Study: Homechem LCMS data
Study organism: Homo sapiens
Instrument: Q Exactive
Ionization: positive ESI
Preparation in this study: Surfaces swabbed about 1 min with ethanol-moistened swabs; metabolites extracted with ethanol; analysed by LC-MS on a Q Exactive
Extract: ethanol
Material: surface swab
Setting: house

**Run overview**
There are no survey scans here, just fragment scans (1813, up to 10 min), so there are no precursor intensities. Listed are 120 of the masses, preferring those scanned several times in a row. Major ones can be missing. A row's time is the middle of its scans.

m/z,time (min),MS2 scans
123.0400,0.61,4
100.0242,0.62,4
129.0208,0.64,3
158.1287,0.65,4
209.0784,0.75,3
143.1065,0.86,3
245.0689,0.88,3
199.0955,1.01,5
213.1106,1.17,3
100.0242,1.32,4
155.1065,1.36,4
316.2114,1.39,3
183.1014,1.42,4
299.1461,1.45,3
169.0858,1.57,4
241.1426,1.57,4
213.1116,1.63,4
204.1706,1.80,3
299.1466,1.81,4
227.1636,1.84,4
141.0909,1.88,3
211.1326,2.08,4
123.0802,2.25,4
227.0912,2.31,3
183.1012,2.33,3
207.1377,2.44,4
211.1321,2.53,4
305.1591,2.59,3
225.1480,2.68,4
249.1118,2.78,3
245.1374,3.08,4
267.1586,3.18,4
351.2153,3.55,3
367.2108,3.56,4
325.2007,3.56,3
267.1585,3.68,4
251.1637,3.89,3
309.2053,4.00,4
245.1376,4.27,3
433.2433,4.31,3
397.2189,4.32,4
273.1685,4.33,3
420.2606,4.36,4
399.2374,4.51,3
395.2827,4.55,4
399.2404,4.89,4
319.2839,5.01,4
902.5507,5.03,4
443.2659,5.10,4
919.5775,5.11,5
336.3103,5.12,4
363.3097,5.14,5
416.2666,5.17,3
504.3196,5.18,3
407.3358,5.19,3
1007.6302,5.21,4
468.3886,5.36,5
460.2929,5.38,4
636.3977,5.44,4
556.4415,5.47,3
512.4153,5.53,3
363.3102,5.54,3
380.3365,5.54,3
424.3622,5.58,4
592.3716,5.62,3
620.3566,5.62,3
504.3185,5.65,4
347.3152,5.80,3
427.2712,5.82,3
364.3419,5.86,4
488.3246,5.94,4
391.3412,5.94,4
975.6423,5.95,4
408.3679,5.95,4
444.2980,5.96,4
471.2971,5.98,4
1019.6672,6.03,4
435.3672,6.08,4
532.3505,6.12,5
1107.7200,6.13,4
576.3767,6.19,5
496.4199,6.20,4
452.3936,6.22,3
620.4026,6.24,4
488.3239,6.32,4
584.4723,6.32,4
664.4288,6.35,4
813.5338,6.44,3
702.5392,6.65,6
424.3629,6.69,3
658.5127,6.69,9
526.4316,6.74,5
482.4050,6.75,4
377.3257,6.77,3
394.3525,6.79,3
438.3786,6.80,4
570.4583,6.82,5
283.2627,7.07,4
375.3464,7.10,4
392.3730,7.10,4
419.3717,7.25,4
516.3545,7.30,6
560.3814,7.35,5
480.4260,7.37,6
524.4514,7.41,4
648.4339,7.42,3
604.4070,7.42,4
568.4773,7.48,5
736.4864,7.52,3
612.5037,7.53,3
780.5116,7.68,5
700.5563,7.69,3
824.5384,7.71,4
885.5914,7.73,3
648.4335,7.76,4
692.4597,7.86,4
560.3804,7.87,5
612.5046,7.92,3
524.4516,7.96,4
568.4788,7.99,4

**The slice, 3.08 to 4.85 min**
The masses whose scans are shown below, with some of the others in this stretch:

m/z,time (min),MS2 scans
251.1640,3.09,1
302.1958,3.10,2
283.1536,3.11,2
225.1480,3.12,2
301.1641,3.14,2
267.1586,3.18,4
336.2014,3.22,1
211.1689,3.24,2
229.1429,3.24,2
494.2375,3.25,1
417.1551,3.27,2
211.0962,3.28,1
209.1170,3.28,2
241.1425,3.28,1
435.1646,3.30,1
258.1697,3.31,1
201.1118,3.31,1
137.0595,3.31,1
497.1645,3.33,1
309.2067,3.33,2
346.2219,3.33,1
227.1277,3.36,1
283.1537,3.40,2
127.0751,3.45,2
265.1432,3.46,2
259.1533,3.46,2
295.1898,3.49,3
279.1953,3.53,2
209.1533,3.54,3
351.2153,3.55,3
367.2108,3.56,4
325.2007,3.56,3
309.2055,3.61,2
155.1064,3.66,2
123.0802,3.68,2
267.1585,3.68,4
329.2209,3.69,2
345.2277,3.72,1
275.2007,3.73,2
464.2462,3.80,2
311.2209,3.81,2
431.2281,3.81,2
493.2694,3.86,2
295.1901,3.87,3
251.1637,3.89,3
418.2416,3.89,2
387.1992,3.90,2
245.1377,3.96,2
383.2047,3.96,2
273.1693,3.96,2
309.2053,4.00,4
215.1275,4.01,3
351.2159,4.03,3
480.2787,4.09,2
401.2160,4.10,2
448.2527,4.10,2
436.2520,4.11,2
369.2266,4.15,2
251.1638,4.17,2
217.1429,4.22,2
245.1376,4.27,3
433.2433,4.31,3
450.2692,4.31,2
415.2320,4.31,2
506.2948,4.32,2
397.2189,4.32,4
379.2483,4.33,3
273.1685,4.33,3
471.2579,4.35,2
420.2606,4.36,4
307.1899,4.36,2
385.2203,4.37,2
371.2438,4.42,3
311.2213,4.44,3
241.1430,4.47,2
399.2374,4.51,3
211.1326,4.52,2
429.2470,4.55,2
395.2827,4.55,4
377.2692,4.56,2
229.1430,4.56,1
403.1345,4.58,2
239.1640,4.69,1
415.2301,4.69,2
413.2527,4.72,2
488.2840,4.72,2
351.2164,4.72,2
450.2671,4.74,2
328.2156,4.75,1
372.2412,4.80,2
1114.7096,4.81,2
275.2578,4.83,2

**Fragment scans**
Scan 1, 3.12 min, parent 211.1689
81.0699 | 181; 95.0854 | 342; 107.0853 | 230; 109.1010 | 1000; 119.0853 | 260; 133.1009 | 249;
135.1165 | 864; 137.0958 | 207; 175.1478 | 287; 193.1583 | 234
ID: Fragment formulas: 135.1165 C10H15+, 109.1010 C8H13+, 95.0854 C7H11+. Composition C13H23O2+; not identified further.

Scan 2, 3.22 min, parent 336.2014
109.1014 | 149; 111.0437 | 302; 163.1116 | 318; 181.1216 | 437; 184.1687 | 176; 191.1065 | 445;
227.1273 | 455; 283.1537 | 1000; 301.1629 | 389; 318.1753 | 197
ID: Likely formula C15H26O7 ([M+NH4]+, ion C15H30NO7+).

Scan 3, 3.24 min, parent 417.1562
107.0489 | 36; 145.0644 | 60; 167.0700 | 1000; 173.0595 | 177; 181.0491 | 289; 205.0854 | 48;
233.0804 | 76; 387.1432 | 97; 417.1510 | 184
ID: Ranked ion formulas (unconfirmed): C21H26N2O5P+, score 0.12; C19H29O8S+, score 0.09. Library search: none.

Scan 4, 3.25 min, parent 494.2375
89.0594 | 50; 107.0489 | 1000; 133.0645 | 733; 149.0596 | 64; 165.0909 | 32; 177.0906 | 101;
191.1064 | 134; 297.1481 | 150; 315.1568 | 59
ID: Fragments: 133.0645 C9H9O+, 107.0489 C7H7O+. Neutral formula C25H32O9 ([M+NH4]+); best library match 1,7-bis(4-hydroxyphenyl)-5-[(2R,3R,4S,5S,6R)-3,4,5-trihydroxy-6-(hydroxymethyl)oxan-2-yl]oxyheptan-3-one, SMILES O=C(CCc1ccc(O)cc1)CC(CCc1ccc(O)cc1)OC1OC(CO)C(O)C(O)C1O. Regioisomers cannot be ruled out by MS2. (Phenylpropanoids and polyketides / Diarylheptanoids)

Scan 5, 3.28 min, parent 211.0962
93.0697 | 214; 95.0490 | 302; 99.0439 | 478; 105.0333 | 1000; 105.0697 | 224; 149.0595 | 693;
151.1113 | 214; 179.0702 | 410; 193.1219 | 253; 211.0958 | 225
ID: Peaks explained: 179.0702 C10H11O3+, 149.0595 C9H9O2+, 105.0697 C8H9+, 105.0333 C7H5O+, 99.0439 C5H7O2+, 95.0490 C6H7O+. Composition C11H15O4+; not identified further. Class: Benzene and substituted derivatives.

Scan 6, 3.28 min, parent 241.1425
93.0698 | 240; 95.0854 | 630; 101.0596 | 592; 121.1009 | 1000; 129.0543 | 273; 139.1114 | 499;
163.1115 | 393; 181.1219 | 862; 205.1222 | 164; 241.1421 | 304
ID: Assigned ions: 181.1219 C11H17O2+, 121.1009 C9H13+, 95.0854 C7H11+. Composition C13H21O4+; not identified further.

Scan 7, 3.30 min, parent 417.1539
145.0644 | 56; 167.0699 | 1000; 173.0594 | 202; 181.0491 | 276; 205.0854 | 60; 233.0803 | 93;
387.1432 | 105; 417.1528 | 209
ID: Composition C22H25O8+; not identified further. Class: Furanoid lignans.

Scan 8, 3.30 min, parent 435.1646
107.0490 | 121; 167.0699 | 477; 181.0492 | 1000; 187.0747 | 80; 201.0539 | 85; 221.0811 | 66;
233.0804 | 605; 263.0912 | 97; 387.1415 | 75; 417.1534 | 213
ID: Fragment formulas: 417.1534 C22H25O8+, 233.0804 C13H13O4+, 181.0492 C9H9O4+, 167.0699 C9H11O3+. Likely formula C22H26O9 ([M+H]+, ion C22H27O9+). Class: Furanoid lignans.
Candidates for C22H26O9 [M+H]+, with the chance of each:
- Ciwujiatone, COc1cc(C(=O)C2COC(c3cc(OC)c(O)c(OC)c3)C2CO)cc(OC)c1O, p=0.45
- COc1cc(C2OCC3C2COC3(O)c2cc(OC)c(O)c(OC)c2)cc(OC)c1O (in silico), p=0.03
- not listed, p=0.52

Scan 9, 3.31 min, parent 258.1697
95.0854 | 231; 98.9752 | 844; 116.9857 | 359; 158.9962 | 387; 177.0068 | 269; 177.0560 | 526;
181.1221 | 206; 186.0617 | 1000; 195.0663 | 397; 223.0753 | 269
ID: Fragments: 181.1221 C11H17O2+, 95.0854 C7H11+. Likely formula C13H20O4 ([M+NH4]+, ion C13H24NO4+). Some main peaks are unassigned, so the spectrum may be mixed.

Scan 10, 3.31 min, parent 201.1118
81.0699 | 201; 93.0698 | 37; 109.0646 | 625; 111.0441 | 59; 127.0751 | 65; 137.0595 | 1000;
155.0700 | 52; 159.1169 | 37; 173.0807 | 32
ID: Fragments: 137.0595 C8H9O2+, 109.0646 C7H9O+, 81.0699 C6H9+. Composition C10H17O4+; not identified further.

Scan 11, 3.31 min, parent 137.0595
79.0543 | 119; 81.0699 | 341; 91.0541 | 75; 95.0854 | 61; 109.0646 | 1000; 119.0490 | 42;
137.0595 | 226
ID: Fragments: 109.0646 C7H9O+, 81.0699 C6H9+, 79.0543 C6H7+. Composition C8H9O2+; not identified further.

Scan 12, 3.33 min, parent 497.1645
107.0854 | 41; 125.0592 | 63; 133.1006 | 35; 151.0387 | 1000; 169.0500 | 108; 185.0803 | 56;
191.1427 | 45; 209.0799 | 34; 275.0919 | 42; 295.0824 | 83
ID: Assigned product ions: 185.0803 C9H13O4+, 169.0500 C8H9O4+, 151.0387 C8H7O3+, 125.0592 C7H9O2+. Likely formula C23H28O12 ([M+H]+, ion C23H29O12+). Class: Tannins.
Candidates for C23H28O12 [M+H]+, with the chance of each:
- COc1cc(C(=O)OCC2OC(Oc3cc(OC)c(OC)c(OC)c3)C(O)C(O)C2O)ccc1O, p=0.52
- not listed, p=0.48

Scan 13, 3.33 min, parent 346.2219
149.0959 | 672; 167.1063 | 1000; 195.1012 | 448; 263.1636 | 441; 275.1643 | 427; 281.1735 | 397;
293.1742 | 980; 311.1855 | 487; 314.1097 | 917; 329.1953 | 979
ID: Assigned ions: 329.1953 C17H29O6+, 293.1742 C17H25O4+, 167.1063 C10H15O2+, 149.0959 C10H13O+. Likely formula C17H28O6 ([M+NH4]+, ion C17H32NO6+).

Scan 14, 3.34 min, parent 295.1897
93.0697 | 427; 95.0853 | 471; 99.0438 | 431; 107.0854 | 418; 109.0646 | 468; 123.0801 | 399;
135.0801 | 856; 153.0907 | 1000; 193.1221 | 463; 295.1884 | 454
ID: Assigned product ions: 153.0907 C9H13O2+, 135.0801 C9H11O+, 95.0853 C7H11+. Likely formula C17H26O4 ([M+H]+, ion C17H27O4+).

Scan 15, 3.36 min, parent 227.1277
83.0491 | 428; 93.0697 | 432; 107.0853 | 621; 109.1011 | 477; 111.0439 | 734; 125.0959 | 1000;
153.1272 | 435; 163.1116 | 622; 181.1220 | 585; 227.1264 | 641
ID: Assigned product ions: 125.0959 C8H13O+, 111.0439 C6H7O2+. Composition C12H19O4+; not identified further.

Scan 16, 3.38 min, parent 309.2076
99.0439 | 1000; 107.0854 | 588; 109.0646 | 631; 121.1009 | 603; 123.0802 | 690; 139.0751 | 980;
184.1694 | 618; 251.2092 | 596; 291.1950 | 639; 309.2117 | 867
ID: Small ions: 123.0802 C8H11O+, 121.1009 C9H13+, 109.0646 C7H9O+, 107.0854 C8H11+, 99.0439 C5H7O2+. No confident formula. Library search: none.

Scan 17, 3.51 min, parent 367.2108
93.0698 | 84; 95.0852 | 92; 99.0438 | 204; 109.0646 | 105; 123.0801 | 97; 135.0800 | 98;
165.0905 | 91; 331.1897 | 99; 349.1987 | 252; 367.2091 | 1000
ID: Losses from the precursor: 2 H2O to 331.1897. Peaks explained: 109.0646 C7H9O+, 99.0438 C5H7O2+. Composition C20H31O6+; not identified further.

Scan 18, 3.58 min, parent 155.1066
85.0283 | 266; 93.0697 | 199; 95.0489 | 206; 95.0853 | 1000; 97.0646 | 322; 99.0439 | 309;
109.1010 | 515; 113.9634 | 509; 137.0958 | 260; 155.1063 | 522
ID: Losses from the precursor: H2O to 137.0958, CH2O2 to 109.1010, C4H8 to 99.0439, C2H4O2 to 95.0853. Assigned product ions: 109.1010 C8H13+, 97.0646 C6H9O+, 95.0853 C7H11+. Likely formula C9H14O2 ([M+H]+, ion C9H15O2+).
Candidates for C9H14O2 [M+H]+, with the chance of each:
- 4-Oxo-2-nonenal, CCCCCC(=O)C=CC=O, p=0.08
- 5-pentyl-3H-furan-2-one, CCCCCC1=CCC(=O)O1, p=0.08
- 2-propan-2-ylcyclohexane-1,4-dione, CC(C)C1CC(=O)CCC1=O, p=0.03
- not listed, p=0.81

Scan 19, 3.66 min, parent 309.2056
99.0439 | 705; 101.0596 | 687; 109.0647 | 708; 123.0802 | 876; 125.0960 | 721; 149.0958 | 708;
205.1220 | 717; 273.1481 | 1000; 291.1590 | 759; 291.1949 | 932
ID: Comes out with scan 18, and together they fit one molecule, C9H14O2, as [M+H]+ there and [2M+H]+ here. The ion is then C18H29O4+.

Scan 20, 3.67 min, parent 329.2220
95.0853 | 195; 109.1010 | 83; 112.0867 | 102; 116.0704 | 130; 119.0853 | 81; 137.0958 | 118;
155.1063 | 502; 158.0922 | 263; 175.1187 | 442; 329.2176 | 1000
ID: Small ions: 155.1063 C9H15O2+, 137.0958 C9H13O+, 116.0704 C5H10NO2+, 112.0867 C5H10N3+, 95.0853 C7H11+. No confident formula. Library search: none.

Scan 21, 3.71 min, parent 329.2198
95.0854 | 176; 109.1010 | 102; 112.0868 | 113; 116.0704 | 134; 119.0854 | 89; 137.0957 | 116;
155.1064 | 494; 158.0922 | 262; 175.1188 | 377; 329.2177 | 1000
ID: Fragments: 175.1188 C6H15N4O2+, 158.0922 C6H12N3O2+, 155.1064 C9H15O2+. Likely formula C15H28N4O4 ([M+H]+, ion C15H29N4O4+).

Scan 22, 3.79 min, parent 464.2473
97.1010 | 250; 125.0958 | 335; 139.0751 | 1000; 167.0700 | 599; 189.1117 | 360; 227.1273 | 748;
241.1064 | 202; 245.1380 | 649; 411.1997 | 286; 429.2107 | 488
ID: Losses from the precursor: H2O + NH3 to 429.2107. Assigned ions: 429.2107 C21H33O9+, 245.1380 C12H21O5+, 227.1273 C12H19O4+, 189.1117 C9H17O4+, 167.0700 C9H11O3+, 139.0751 C8H11O2+. Ion formula probably C21H38NO10+.

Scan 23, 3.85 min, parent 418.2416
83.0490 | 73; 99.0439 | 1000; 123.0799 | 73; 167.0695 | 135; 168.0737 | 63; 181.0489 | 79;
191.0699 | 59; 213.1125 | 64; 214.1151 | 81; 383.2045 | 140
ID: Losses from the precursor: H2O + NH3 to 383.2045. Small ions: 123.0799 C8H11O+, 99.0439 C5H7O2+, 83.0490 C5H7O+. No confident formula. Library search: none.

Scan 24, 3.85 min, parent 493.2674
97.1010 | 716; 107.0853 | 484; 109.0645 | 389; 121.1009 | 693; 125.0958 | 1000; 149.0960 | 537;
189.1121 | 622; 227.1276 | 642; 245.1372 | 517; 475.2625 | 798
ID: Small ions: 149.0960 C10H13O+, 125.0958 C8H13O+, 121.1009 C9H13+, 107.0853 C8H11+, 97.1010 C7H13+. No confident formula. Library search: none.

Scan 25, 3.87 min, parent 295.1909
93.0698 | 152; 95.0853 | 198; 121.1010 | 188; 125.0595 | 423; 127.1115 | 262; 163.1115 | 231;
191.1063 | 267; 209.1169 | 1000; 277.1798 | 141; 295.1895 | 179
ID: Losses from the precursor: H2O to 277.1798. Fragment formulas: 209.1169 C12H17O3+, 191.1063 C12H15O2+, 125.0595 C7H9O2+. Likely formula C17H26O4 ([M+H]+, ion C17H27O4+).

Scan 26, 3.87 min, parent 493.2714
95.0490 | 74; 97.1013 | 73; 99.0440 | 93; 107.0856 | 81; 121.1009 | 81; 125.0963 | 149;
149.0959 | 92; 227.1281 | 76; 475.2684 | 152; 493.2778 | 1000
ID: Small ions: 149.0959 C10H13O+, 125.0963 C8H13O+, 121.1009 C9H13+, 107.0856 C8H11+, 99.0440 C5H7O2+. No confident formula. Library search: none.

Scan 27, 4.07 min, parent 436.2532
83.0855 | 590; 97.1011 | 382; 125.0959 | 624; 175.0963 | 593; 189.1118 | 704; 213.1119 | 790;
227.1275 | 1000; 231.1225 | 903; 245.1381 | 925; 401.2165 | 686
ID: Losses from the precursor: H2O + NH3 to 401.2165. Fragment formulas: 245.1381 C12H21O5+, 231.1225 C11H19O5+, 227.1275 C12H19O4+, 213.1119 C11H17O4+. Ion formula probably C20H38NO9+.

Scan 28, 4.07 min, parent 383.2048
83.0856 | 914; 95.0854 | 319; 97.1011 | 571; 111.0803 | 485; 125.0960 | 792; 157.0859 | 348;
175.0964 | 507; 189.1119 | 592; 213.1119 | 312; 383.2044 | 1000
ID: Ion formula probably C20H31O7+. Another ion of the same compound would help confirm this.

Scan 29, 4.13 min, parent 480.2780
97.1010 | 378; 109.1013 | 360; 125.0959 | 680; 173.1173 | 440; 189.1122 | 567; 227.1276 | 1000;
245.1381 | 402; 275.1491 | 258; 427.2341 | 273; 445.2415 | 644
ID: Losses from the precursor: H2O + NH3 to 445.2415. Peaks explained: 445.2415 C22H37O9+, 245.1381 C12H21O5+, 227.1276 C12H19O4+, 189.1122 C9H17O4+, 173.1173 C9H17O3+, 125.0959 C8H13O+. Ion formula probably C22H42NO10+.

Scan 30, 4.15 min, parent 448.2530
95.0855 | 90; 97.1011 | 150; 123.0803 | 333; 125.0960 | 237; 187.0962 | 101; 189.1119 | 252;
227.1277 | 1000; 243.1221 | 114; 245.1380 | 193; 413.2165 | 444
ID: Losses from the precursor: H2O + NH3 to 413.2165. Fragment formulas: 413.2165 C21H33O8+, 227.1277 C12H19O4+, 123.0803 C8H11O+. Ion formula probably C21H38NO9+.

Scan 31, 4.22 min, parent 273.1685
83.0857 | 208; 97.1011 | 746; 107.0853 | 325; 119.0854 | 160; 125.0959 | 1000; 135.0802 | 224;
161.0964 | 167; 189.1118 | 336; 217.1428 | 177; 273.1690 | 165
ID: Ion formula probably C14H25O5+.

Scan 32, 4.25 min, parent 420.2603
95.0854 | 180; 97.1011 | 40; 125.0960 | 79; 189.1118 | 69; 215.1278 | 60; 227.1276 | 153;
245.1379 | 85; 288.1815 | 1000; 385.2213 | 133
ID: Ion formula probably C20H38NO8+. This scan alone may not settle the call.

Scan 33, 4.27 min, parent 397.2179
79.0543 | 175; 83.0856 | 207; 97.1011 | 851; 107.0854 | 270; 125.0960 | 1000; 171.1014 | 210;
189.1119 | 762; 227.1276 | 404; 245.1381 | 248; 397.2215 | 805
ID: Small ions: 171.1014 C9H15O3+, 125.0960 C8H13O+, 107.0854 C8H11+, 97.1011 C7H13+, 83.0856 C6H11+. No confident formula. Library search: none.

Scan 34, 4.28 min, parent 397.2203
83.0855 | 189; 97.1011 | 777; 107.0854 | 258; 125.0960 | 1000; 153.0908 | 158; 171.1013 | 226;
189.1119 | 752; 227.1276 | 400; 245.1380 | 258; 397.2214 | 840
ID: Ion formula probably C21H33O7+. Another ion of the same compound would help confirm this.

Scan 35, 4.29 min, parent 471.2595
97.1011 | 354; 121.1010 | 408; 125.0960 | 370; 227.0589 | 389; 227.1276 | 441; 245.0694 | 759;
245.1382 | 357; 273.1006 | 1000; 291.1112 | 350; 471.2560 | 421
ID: Ion formula probably C24H39O9+. This scan alone may not settle the call.

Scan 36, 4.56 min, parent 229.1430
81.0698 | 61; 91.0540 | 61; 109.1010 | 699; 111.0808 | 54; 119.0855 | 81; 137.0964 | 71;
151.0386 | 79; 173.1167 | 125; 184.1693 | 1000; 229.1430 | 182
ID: Likely formula C12H20O4 ([M+H]+, ion C12H21O4+).

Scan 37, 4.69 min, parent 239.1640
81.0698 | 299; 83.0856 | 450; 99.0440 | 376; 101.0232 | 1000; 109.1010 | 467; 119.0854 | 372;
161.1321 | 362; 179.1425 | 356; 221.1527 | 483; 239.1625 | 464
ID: Fragment formulas: 221.1527 C14H21O2+, 109.1010 C8H13+, 101.0232 C4H5O3+. Composition C14H23O3+; not identified further.

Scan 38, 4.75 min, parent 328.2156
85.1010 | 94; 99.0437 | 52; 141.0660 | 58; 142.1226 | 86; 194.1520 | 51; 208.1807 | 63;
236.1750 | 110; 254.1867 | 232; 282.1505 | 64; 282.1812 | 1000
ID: Small ions: 142.1226 C8H16NO+, 99.0437 C5H7O2+, 85.1010 C6H13+. No confident formula. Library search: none.

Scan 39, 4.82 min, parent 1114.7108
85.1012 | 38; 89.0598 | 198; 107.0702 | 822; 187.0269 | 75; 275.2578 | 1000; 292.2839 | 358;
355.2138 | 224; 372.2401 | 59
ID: Small ions: 107.0702 C4H11O3+, 89.0598 C4H9O2+. Often a marker: 89.0598 (polyethylene glycol unit); isomers are possible. No confident formula. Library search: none.

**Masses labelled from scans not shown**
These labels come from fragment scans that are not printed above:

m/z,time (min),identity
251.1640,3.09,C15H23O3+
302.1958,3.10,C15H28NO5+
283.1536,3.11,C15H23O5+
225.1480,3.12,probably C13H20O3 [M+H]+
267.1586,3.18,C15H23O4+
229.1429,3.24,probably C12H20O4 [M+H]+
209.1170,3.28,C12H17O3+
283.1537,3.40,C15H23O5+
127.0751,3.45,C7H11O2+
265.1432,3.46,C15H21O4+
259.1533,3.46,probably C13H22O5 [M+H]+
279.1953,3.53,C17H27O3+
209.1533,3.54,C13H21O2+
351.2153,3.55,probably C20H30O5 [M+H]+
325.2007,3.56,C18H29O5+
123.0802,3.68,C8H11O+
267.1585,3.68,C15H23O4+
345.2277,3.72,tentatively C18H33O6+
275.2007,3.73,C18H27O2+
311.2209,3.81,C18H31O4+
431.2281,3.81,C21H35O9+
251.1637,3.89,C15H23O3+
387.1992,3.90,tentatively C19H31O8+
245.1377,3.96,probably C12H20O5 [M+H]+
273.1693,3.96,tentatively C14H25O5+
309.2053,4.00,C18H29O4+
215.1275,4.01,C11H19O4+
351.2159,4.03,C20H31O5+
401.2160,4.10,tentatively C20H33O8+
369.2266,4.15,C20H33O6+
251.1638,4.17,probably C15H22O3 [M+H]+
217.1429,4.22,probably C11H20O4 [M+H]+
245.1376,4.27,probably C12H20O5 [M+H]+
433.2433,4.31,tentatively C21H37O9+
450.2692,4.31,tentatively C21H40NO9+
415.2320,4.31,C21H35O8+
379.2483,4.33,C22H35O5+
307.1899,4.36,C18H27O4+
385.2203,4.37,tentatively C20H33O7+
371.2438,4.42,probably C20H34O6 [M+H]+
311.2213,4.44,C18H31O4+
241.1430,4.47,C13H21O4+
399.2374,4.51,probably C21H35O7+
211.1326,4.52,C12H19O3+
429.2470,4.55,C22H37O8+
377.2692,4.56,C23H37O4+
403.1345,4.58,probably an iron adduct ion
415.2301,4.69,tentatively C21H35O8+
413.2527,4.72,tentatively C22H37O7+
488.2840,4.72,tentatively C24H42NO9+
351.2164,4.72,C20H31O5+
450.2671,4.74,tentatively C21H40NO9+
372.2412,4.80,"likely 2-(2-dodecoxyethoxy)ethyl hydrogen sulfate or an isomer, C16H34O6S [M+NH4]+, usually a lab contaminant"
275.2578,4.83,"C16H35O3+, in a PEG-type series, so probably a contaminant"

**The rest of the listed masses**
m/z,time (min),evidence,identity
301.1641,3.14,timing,probably [M+H-H2O]+ of the molecule that gives 336.2014 (C15H26O7)
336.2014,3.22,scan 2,probably C15H26O7 [M+NH4]+
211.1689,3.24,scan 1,C13H23O2+
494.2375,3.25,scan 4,"putatively 1,7-bis(4-hydroxyphenyl)-5-[(2R,3R,4S,5S,6R)-3,4,5-trihydroxy-6-(hydroxymethyl)oxan-2-yl]oxyheptan-3-one or an isomer, C25H32O9 [M+NH4]+"
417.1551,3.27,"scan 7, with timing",probably [M+H-H2O]+ of the molecule that gives 435.1646 (C22H26O9)
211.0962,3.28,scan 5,C11H15O4+
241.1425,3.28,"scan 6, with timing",probably [M+H]+ of the molecule that gives 258.1697 (C13H20O4)
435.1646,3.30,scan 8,probably C22H26O9 [M+H]+
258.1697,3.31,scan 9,probably C13H20O4 [M+NH4]+ (the spectrum may be mixed)
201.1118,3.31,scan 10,C10H17O4+
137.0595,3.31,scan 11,C8H9O2+
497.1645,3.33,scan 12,probably C23H28O12 [M+H]+
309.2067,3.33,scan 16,unknown
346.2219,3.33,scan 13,probably C17H28O6 [M+NH4]+
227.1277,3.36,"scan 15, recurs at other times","C12H19O4+ (perhaps background, or a peak's tail)"
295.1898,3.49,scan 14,probably C17H26O4 [M+H]+
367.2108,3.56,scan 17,C20H31O6+
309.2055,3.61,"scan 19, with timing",probably [2M+H]+ of the molecule that gives 155.1064 (C9H14O2)
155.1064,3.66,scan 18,probably C9H14O2 [M+H]+
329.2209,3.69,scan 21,probably C15H28N4O4 [M+H]+
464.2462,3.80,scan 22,tentatively C21H38NO10+
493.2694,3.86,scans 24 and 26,unknown
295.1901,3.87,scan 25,probably C17H26O4 [M+H]+
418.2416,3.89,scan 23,unknown
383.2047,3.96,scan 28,tentatively C20H31O7+
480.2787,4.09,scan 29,tentatively C22H42NO10+
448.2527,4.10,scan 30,tentatively C21H38NO9+
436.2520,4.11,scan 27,tentatively C20H38NO9+
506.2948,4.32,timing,probably [2M+NH4]+ of the molecule that gives 245.1376 (C12H20O5)
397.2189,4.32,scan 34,tentatively C21H33O7+
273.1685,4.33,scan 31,tentatively C14H25O5+
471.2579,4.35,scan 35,tentatively C24H39O9+
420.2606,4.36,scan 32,tentatively C20H38NO8+
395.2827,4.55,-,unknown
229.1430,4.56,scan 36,probably C12H20O4 [M+H]+
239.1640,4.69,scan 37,C14H23O3+
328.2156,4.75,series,"likely an ethoxylated polymer, in a series 44.026 Da apart in neutral mass"
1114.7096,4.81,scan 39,unknown

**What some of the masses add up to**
- At 3.22 min, 2 masses probably come from one molecule, C15H26O7: 336.2014 [M+NH4]+ and 301.1641 [M+H-H2O]+.
- At 3.30 min, 2 masses probably come from one molecule, C22H26O9: 435.1646 [M+H]+ and 417.1551 [M+H-H2O]+.
- At 3.31 min, 2 masses probably come from one molecule, C13H20O4: 258.1697 [M+NH4]+ and 241.1425 [M+H]+.
- At 3.66 min, 2 masses probably come from one molecule, C9H14O2: 155.1064 [M+H]+ and 309.2055 [2M+H]+.
- At 4.27 min, 2 masses probably come from one molecule, C12H20O5: 245.1376 [M+H]+ and 506.2948 [2M+NH4]+.